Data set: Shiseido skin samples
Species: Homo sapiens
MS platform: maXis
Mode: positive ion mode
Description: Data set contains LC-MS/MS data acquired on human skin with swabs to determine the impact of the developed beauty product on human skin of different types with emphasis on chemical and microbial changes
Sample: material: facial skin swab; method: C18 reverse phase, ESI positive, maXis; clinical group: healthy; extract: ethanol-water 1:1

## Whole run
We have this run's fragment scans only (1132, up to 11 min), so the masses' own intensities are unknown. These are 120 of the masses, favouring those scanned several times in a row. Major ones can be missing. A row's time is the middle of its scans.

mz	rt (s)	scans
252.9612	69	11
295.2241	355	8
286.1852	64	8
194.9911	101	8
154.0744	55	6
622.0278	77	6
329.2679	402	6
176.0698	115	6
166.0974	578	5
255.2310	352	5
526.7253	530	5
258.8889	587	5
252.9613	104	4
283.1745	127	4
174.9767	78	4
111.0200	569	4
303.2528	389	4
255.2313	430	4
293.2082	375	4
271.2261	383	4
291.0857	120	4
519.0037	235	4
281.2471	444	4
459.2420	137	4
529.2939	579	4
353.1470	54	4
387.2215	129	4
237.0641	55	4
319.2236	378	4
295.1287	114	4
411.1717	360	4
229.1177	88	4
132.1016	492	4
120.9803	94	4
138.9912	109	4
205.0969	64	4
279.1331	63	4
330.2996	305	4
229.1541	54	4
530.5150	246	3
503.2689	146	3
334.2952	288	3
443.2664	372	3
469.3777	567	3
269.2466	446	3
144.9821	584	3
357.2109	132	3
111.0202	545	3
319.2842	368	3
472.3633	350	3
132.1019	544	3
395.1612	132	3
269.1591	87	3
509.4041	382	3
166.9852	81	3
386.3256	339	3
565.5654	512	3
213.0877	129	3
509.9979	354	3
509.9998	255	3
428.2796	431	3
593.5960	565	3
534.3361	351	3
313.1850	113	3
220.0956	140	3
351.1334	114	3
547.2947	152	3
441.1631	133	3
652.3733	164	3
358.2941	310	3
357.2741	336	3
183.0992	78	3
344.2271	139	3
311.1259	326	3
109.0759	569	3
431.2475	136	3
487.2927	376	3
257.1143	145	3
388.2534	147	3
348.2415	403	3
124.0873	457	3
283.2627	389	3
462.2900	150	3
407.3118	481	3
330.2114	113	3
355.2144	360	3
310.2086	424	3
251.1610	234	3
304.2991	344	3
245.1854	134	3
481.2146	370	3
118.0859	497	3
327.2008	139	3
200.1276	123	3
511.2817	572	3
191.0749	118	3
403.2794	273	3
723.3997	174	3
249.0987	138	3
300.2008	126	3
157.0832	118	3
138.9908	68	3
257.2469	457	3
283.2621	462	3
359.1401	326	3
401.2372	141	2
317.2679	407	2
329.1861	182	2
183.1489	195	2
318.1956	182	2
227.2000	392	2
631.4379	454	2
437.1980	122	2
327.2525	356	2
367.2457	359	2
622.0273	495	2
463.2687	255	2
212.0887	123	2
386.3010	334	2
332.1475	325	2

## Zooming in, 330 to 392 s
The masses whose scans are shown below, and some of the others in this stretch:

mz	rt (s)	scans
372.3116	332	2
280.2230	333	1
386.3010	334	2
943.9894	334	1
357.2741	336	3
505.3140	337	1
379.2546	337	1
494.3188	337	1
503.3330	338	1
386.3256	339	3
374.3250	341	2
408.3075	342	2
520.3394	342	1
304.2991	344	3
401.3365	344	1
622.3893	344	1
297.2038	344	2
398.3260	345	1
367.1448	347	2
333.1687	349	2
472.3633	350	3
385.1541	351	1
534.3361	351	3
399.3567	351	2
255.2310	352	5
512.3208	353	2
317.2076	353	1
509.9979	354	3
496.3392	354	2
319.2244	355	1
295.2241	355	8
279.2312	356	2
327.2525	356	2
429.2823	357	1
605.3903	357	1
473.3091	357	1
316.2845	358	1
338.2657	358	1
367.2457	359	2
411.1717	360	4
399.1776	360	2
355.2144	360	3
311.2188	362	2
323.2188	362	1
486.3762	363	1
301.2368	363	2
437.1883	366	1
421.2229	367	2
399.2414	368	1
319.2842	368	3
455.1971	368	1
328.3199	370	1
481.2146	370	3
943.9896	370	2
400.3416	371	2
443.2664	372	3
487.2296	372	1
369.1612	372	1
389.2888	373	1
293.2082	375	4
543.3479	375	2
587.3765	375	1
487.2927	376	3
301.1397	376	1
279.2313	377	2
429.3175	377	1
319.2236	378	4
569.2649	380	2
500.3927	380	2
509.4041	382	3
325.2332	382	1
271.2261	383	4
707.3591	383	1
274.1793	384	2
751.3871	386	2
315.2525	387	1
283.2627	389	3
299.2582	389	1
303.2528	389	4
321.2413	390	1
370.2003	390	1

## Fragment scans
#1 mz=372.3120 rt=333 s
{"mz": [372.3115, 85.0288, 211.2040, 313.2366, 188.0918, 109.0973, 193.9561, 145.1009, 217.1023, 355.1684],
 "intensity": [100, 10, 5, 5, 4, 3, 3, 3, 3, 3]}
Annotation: Ion formula probably C21H42NO4+.

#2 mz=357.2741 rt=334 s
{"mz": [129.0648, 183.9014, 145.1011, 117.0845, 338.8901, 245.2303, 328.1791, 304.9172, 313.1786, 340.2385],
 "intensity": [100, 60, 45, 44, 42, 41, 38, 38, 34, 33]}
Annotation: Ion formula C19H37N2O4+; adduct and structure open. A better scan would help confirm this. Some main peaks are unassigned, so the spectrum may be mixed.

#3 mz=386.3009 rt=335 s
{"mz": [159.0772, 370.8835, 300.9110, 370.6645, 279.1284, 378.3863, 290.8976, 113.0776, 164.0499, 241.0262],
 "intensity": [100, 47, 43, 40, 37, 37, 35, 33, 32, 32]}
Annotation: Ion formula probably C20H40N3O4+. A better scan would help confirm this. Some main peaks are unassigned, so the spectrum may be mixed.

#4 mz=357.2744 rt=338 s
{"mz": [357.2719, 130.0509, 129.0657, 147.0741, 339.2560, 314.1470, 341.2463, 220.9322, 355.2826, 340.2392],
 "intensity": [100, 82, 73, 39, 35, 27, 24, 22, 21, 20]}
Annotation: [M+H]+ of C19H36N2O4; probably Gln-C14:0, CCCCCCCCCCCCCC(=O)NC(CCC(N)=O)C(=O)O or a near isomer. Some main peaks are unassigned, so the spectrum may be mixed.

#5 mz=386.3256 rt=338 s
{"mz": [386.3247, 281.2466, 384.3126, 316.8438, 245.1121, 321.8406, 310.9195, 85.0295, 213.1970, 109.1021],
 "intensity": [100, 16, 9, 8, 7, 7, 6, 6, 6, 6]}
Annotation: Ion formula probably C22H44NO4+. A better scan would help confirm this.

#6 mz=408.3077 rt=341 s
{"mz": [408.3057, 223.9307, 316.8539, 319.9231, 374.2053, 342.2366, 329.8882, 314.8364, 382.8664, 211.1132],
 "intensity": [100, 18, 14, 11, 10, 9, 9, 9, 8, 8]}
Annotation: Ion formula probably C22H43NNaO4+. Another ion of the same compound would help confirm this.

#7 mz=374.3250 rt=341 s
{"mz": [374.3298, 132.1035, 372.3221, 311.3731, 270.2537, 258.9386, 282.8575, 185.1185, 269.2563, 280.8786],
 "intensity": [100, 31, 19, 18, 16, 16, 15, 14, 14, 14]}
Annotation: Ion formula probably C21H44NO4+. A better scan would help confirm this.

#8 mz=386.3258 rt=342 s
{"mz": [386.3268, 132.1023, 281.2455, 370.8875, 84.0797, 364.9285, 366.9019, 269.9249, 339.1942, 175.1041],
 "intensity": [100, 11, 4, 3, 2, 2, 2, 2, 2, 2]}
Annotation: Ion formula probably C22H44NO4+.

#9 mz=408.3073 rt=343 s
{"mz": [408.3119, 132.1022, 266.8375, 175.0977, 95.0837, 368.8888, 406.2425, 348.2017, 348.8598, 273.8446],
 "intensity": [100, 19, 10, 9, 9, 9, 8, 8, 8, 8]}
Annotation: Ion formula probably C22H43NNaO4+. Another ion of the same compound would help confirm this.

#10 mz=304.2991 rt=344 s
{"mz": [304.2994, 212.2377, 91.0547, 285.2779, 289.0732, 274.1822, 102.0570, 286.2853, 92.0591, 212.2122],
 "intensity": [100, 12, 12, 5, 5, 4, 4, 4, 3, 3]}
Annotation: Ion formula C21H38N+; adduct and structure open.

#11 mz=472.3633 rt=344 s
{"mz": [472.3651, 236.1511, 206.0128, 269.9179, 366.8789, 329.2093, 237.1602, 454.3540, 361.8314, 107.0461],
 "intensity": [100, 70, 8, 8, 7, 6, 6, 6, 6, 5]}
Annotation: Ion formula probably C26H50NO6+. (p = 0.55).
Annotated peaks: 472.3651 precursor | 454.3540 C26H48NO5+ (loss of H2O) | 236.1511 C10H22NO5+

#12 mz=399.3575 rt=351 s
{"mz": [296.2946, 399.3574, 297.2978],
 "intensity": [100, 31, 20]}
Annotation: [M+H]+ of C23H46N2O3; probably pendecamaine, CCCCCCCCCCCCCCCC(=O)NCCC[N+](C)(C)CC(=O)[O-] or a near isomer. (p = 0.80). Likely class: Carboxylic acids and derivatives.
Annotated peaks: 399.3574 precursor | 296.2946 C19H38NO+ (loss of C4H9NO2)

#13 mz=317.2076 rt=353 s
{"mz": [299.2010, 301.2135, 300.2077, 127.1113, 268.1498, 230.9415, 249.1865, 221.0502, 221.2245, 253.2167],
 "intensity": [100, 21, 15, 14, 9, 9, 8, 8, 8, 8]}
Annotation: Ion formula probably C18H30NaO3+. Another ion of the same compound would help confirm this. (p = 0.74).
Annotated peaks: 299.2010 C18H28NaO2+ (loss of H2O) | 249.1865 C16H25O2+ (loss of C2H5NaO) | 127.1113 C8H15O+ (loss of C10H15NaO2)

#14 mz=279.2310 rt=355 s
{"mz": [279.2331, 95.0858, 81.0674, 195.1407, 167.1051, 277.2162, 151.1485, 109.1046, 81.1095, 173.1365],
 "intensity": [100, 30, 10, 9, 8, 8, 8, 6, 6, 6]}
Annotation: Tentatively the lipid FA 18:3 (C18H30O2, [M+H]+).

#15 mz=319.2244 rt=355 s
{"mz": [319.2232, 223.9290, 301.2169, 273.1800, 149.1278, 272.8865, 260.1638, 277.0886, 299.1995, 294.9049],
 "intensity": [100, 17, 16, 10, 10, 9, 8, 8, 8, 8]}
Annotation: Ion formula probably C20H31O3+. A better scan would help confirm this.

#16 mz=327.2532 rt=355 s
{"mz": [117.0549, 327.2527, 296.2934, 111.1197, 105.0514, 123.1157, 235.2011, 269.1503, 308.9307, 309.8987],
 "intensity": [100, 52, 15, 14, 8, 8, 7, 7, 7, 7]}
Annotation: Ion formula probably C19H35O4+. (p = 0.53).
Annotated peaks: 327.2527 precursor | 123.1157 C9H15+ | 117.0549 C5H9O3+

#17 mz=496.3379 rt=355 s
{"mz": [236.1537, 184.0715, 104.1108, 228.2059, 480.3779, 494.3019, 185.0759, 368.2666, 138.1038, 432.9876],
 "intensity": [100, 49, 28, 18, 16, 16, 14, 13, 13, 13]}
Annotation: Ion formula probably C24H51NO7P+. (p = 0.66).
Annotated peaks: 184.0715 C5H15NO4P+

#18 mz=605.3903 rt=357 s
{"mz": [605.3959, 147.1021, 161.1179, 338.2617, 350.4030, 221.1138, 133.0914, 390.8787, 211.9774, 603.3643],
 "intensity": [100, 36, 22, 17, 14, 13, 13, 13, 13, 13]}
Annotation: Unknown.

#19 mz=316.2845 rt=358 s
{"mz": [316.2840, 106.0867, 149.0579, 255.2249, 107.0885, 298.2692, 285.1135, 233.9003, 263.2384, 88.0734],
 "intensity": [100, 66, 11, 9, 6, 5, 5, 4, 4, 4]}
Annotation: Ion C18H38NO3+, likely [M+H]+ of C18H37NO3; structure open. (p = 0.75).
Annotated peaks: 316.2840 precursor | 263.2384 C18H31O+ (loss of 2 H2O + NH3) | 106.0867 C4H12NO2+
Structure candidates for C18H37NO3 [M+H]+, most likely first: N,N-bis(2-hydroxyethyl)tetradecanamide, CCCCCCCCCCCCCC(=O)N(CCO)CCO (0.10) | N-[2-(2-hydroxyethoxy)ethyl]tetradecanamide, CCCCCCCCCCCCCC(=O)NCCOCCO (0.04) | other (0.86)

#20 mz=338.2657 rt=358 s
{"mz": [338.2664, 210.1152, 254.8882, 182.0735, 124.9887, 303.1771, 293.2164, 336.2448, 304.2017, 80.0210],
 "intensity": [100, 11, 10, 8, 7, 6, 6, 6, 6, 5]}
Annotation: Elutes with scan 19, and the two masses fit one molecule, C18H37NO3, as [M+H]+ there and [M+Na]+ here. Going by this scan only: Ion formula probably C20H36NO3+. A better scan would help confirm this.

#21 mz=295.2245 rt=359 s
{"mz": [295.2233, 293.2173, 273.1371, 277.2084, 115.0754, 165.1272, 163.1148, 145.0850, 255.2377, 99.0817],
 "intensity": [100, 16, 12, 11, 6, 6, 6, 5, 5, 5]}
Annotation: Ion formula probably C18H31O3+. A better scan would help confirm this.

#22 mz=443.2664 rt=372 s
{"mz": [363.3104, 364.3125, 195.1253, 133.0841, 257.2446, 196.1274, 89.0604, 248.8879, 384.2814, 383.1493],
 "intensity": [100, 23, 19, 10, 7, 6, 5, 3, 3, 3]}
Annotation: Tentatively CCCCCCCCCCCCOCCOCCOCCOCCOS(=O)(=O)O or a related isomer (C20H42O8S, [M+H]+). A better scan would help confirm this. (p = 0.53).
Annotated peaks: 363.3104 C20H43O5+ (loss of SO3) | 89.0604 C4H9O2+

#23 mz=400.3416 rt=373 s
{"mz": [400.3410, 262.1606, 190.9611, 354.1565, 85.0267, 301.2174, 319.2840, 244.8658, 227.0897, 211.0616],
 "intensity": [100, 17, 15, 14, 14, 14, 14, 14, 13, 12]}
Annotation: Ion formula probably C23H46NO4+.

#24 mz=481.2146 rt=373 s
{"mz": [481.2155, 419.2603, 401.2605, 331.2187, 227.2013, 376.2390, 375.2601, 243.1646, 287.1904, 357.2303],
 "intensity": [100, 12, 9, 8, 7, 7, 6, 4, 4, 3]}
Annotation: Mass differences fit SO3 to 401.2605.

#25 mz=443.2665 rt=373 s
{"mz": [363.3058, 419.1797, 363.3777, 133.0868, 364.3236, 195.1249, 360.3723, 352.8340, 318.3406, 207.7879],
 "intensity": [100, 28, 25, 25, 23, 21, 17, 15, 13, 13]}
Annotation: Ion formula C20H43O8S+; adduct and structure open. A better scan would help confirm this. Some main peaks are unassigned, so the spectrum may be mixed.

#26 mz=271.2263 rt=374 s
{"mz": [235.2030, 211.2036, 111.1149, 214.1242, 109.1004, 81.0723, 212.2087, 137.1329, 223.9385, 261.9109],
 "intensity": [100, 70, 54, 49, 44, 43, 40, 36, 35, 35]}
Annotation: Ion formula probably C16H31O3+.

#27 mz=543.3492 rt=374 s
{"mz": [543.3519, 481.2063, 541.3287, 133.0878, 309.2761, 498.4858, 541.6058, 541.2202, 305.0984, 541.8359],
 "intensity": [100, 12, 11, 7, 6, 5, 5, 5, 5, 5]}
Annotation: Unknown.

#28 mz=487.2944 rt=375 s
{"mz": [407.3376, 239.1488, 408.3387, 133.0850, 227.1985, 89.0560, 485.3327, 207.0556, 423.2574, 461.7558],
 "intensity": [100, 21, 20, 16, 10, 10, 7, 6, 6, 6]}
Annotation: [M+H]+ of C22H46O9S; probably C12-alkyl-5-ethoxy-sulfate, CCCCCCCCCCCCOCCOCCOCCOCCOCCOS(=O)(=O)O or a near isomer. (p = 0.71). Likely class: Organic sulfuric acids and derivatives. A better scan would help confirm this.
Annotated peaks: 423.2574 C20H39O9+ | 407.3376 C22H47O6+ (loss of SO3) | 227.1985 C14H27O2+ | 133.0850 C6H13O3+

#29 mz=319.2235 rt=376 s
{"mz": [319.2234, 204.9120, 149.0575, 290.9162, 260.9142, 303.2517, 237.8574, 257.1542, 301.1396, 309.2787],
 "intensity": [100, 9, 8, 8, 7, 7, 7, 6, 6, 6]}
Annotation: Ion formula C18H32NaO3+; adduct and structure open. Another ion of the same compound would help confirm this.

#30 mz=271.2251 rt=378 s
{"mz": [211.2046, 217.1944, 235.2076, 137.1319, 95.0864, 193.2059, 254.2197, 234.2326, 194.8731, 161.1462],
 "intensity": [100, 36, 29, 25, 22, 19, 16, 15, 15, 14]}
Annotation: Ion formula probably C16H31O3+. (p = 0.55).
Annotated peaks: 235.2076 C16H27O+ (loss of 2 H2O) | 217.1944 C16H25+ (loss of 3 H2O) | 211.2046 C14H27O+ (loss of C2H4O2) | 137.1319 C10H17+ (loss of C6H14O3) | 95.0864 C7H11+ (loss of C9H20O3)

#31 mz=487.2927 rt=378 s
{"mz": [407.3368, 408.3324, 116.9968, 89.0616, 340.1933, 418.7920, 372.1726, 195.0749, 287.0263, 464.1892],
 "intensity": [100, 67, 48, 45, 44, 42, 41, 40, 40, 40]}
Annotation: Ion formula probably C22H47O9S+. A better scan would help confirm this.

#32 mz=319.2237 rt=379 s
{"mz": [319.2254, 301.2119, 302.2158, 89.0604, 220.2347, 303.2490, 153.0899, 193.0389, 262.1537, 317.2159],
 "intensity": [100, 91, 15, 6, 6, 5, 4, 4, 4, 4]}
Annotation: Ion formula probably C18H32NaO3+. Another ion of the same compound would help confirm this. (p = 0.86).
Annotated peaks: 319.2254 precursor | 301.2119 C18H30NaO2+ (loss of H2O)

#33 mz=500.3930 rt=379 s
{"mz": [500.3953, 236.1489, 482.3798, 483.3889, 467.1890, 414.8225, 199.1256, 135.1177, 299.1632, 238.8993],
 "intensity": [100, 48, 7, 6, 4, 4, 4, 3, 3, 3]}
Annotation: Mass differences fit H2O to 482.3798. By mass alone: 135.1177 C10H15+.

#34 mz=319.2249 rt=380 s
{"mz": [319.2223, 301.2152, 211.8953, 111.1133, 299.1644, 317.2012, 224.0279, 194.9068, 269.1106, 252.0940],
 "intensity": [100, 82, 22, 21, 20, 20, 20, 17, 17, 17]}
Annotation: Ion formula probably C18H32NaO3+. Another ion of the same compound would help confirm this. Some main peaks are unassigned, so the spectrum may be mixed.

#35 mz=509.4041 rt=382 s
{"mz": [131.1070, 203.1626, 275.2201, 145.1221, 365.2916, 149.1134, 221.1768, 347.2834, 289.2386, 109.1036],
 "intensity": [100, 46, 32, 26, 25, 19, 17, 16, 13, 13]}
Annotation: Ion C27H57O8+, likely [M+H]+ of C27H56O8; structure open. A better scan would help confirm this. (p = 0.72).
Annotated peaks: 365.2916 C19H41O6+ (loss of C8H16O2) | 347.2834 C19H39O5+ (loss of C8H18O3) | 289.2386 C16H33O4+ | 275.2201 C15H31O4+ | 221.1768 C11H25O4+ | 203.1626 C11H23O3+ | 145.1221 C8H17O2+ | 131.1070 C7H15O2+
Structure candidates for C27H56O8 [M+H]+, most likely first: OCCCCOCCCCOCCCCOCCCCOCCCCOCCCCOCCCO (in silico) (0.11) | other (0.89)

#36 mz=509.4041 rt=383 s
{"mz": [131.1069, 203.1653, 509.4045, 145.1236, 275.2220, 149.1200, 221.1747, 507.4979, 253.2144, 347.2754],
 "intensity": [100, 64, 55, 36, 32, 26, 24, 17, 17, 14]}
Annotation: Ion formula probably C27H57O8+. (p = 0.68).
Annotated peaks: 509.4045 precursor | 347.2754 C19H39O5+ (loss of C8H18O3) | 275.2220 C15H31O4+ | 253.2144 C16H29O2+ | 221.1747 C11H25O4+ | 203.1653 C11H23O3+ | 145.1236 C8H17O2+ | 131.1069 C7H15O2+

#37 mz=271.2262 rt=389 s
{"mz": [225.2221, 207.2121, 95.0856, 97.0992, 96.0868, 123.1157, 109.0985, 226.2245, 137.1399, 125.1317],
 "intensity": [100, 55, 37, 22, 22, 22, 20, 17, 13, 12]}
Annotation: Ion formula probably C16H31O3+. (p = 0.85).
Annotated peaks: 225.2221 C15H29O+ (loss of CH2O2) | 207.2121 C15H27+ (loss of CH2O2 + H2O) | 125.1317 C9H17+ (loss of C7H14O3) | 123.1157 C9H15+ (loss of C7H16O3) | 95.0856 C7H11+ (loss of C9H20O3)

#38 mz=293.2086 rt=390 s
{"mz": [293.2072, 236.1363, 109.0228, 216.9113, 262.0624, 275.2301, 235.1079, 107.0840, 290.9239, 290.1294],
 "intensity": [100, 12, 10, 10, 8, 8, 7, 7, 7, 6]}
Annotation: Ion formula probably C16H30NaO3+. Another ion of the same compound would help confirm this.

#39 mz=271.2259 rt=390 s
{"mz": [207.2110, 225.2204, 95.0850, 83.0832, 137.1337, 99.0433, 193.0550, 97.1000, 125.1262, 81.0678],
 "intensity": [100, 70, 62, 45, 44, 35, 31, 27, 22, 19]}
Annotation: Ion formula probably C16H31O3+. (p = 0.74).
Annotated peaks: 225.2204 C15H29O+ (loss of CH2O2) | 207.2110 C15H27+ (loss of CH2O2 + H2O) | 137.1337 C10H17+ (loss of C6H14O3) | 99.0433 C5H7O2+ (loss of C11H24O) | 97.1000 C7H13+ (loss of C9H18O3) | 95.0850 C7H11+ (loss of C9H20O3)
Structure candidates for C16H30O3 [M+H]+, most likely first: Malyngolide, CCCCCCCCCC1(CO)CCC(C)C(=O)O1 (0.11) | other (0.89)

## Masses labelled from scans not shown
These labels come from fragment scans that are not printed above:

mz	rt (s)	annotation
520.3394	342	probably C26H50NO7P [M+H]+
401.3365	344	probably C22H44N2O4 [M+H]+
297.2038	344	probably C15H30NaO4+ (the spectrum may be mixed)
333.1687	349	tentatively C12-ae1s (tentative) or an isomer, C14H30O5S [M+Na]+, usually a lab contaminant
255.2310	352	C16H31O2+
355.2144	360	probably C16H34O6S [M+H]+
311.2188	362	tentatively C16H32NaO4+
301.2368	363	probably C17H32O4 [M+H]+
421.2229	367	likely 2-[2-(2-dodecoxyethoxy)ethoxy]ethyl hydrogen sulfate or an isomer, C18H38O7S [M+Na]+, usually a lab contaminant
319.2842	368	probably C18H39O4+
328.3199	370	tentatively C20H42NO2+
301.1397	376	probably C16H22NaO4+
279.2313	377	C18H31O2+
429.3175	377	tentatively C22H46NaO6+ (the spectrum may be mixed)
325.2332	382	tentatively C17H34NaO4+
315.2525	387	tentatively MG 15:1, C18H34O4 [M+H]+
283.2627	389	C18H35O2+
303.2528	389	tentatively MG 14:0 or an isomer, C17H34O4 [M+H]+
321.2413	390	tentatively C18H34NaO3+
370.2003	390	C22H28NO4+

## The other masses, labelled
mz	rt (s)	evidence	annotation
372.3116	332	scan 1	tentatively C21H42NO4+
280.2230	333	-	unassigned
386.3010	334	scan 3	tentatively C20H40N3O4+ (the spectrum may be mixed)
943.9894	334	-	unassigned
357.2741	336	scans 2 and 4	likely Gln-C14:0 or an isomer, C19H36N2O4 [M+H]+ (the spectrum may be mixed)
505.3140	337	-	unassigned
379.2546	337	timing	probably [M+Na]+ of the molecule that gives 357.2741 (likely Gln-C14:0 or an isomer)
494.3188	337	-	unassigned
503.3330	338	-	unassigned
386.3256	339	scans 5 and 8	tentatively C22H44NO4+
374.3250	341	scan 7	tentatively C21H44NO4+
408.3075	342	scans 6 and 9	tentatively C22H43NNaO4+
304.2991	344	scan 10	probably C21H38N+
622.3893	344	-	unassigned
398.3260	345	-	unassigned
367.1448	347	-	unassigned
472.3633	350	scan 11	tentatively C26H50NO6+
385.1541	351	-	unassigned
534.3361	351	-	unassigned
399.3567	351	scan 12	likely pendecamaine or an isomer, C23H46N2O3 [M+H]+, usually a lab contaminant
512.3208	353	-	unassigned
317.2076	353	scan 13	tentatively C18H30NaO3+
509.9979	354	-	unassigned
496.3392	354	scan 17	tentatively C24H51NO7P+
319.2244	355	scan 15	tentatively C20H31O3+
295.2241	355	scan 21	tentatively C18H31O3+
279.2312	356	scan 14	tentatively FA 18:3, C18H30O2 [M+H]+
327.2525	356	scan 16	tentatively C19H35O4+
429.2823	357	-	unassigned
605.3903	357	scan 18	unassigned
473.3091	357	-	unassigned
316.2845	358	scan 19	probably C18H37NO3 [M+H]+
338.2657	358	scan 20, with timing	tentatively C20H36NO3+, though it may just be [M+Na]+ of the molecule that gives 316.2845 (C18H37NO3)
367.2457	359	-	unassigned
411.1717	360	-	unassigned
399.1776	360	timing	probably [M+2Na-H]+ of the molecule that gives 355.2144 (C16H34O6S)
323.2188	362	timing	probably [M+Na]+ of the molecule that gives 301.2368 (C17H32O4)
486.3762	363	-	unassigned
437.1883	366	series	probably a PEG-type polymer or detergent, one of a series with steps of C2H4O
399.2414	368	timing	probably [M+H]+ of the molecule that gives 421.2229 (C18H38O7S), usually a lab contaminant
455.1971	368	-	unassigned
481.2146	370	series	probably a PEG-type polymer or detergent, one of a series with steps of C2H4O
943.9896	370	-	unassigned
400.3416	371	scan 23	tentatively C23H46NO4+
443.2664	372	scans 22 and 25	tentatively CCCCCCCCCCCCOCCOCCOCCOCCOS(=O)(=O)O or an isomer, C20H42O8S [M+H]+, usually a lab contaminant
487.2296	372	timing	probably [M+2Na-H]+ of the molecule that gives 443.2664 (tentatively CCCCCCCCCCCCOCCOCCOCCOCCOS(=O)(=O)O or an isomer), usually a lab contaminant
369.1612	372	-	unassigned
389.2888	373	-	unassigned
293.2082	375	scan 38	tentatively C16H30NaO3+
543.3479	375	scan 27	unassigned
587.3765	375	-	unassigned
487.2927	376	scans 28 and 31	likely C12-alkyl-5-ethoxy-sulfate or an isomer, C22H46O9S [M+H]+, usually a lab contaminant
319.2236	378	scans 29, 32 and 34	probably C18H32NaO3+
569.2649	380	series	probably a PEG-type polymer or detergent, one of a series with steps of C2H4O
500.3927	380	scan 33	unassigned
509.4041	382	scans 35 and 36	probably C27H56O8 [M+H]+
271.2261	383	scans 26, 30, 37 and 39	tentatively C16H31O3+
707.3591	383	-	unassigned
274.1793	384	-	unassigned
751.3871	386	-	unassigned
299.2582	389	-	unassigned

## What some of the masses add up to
- At 336 s, 2 masses probably come from one molecule, likely Gln-C14:0 or an isomer (C19H36N2O4): 357.2741 [M+H]+ and 379.2546 [M+Na]+.
- At 360 s, 2 masses probably come from one molecule, C16H34O6S: 355.2144 [M+H]+ and 399.1776 [M+2Na-H]+.
- At 363 s, 2 masses probably come from one molecule, C17H32O4: 301.2368 [M+H]+ and 323.2188 [M+Na]+.
- At 367 s, 2 masses probably come from one molecule, likely 2-[2-(2-dodecoxyethoxy)ethoxy]ethyl hydrogen sulfate or an isomer (C18H38O7S), usually a lab contaminant: 421.2229 [M+Na]+ and 399.2414 [M+H]+.
- At 372 s, 2 masses probably come from one molecule, tentatively CCCCCCCCCCCCOCCOCCOCCOCCOS(=O)(=O)O or an isomer (C20H42O8S), usually a lab contaminant: 443.2664 [M+H]+ and 487.2296 [M+2Na-H]+.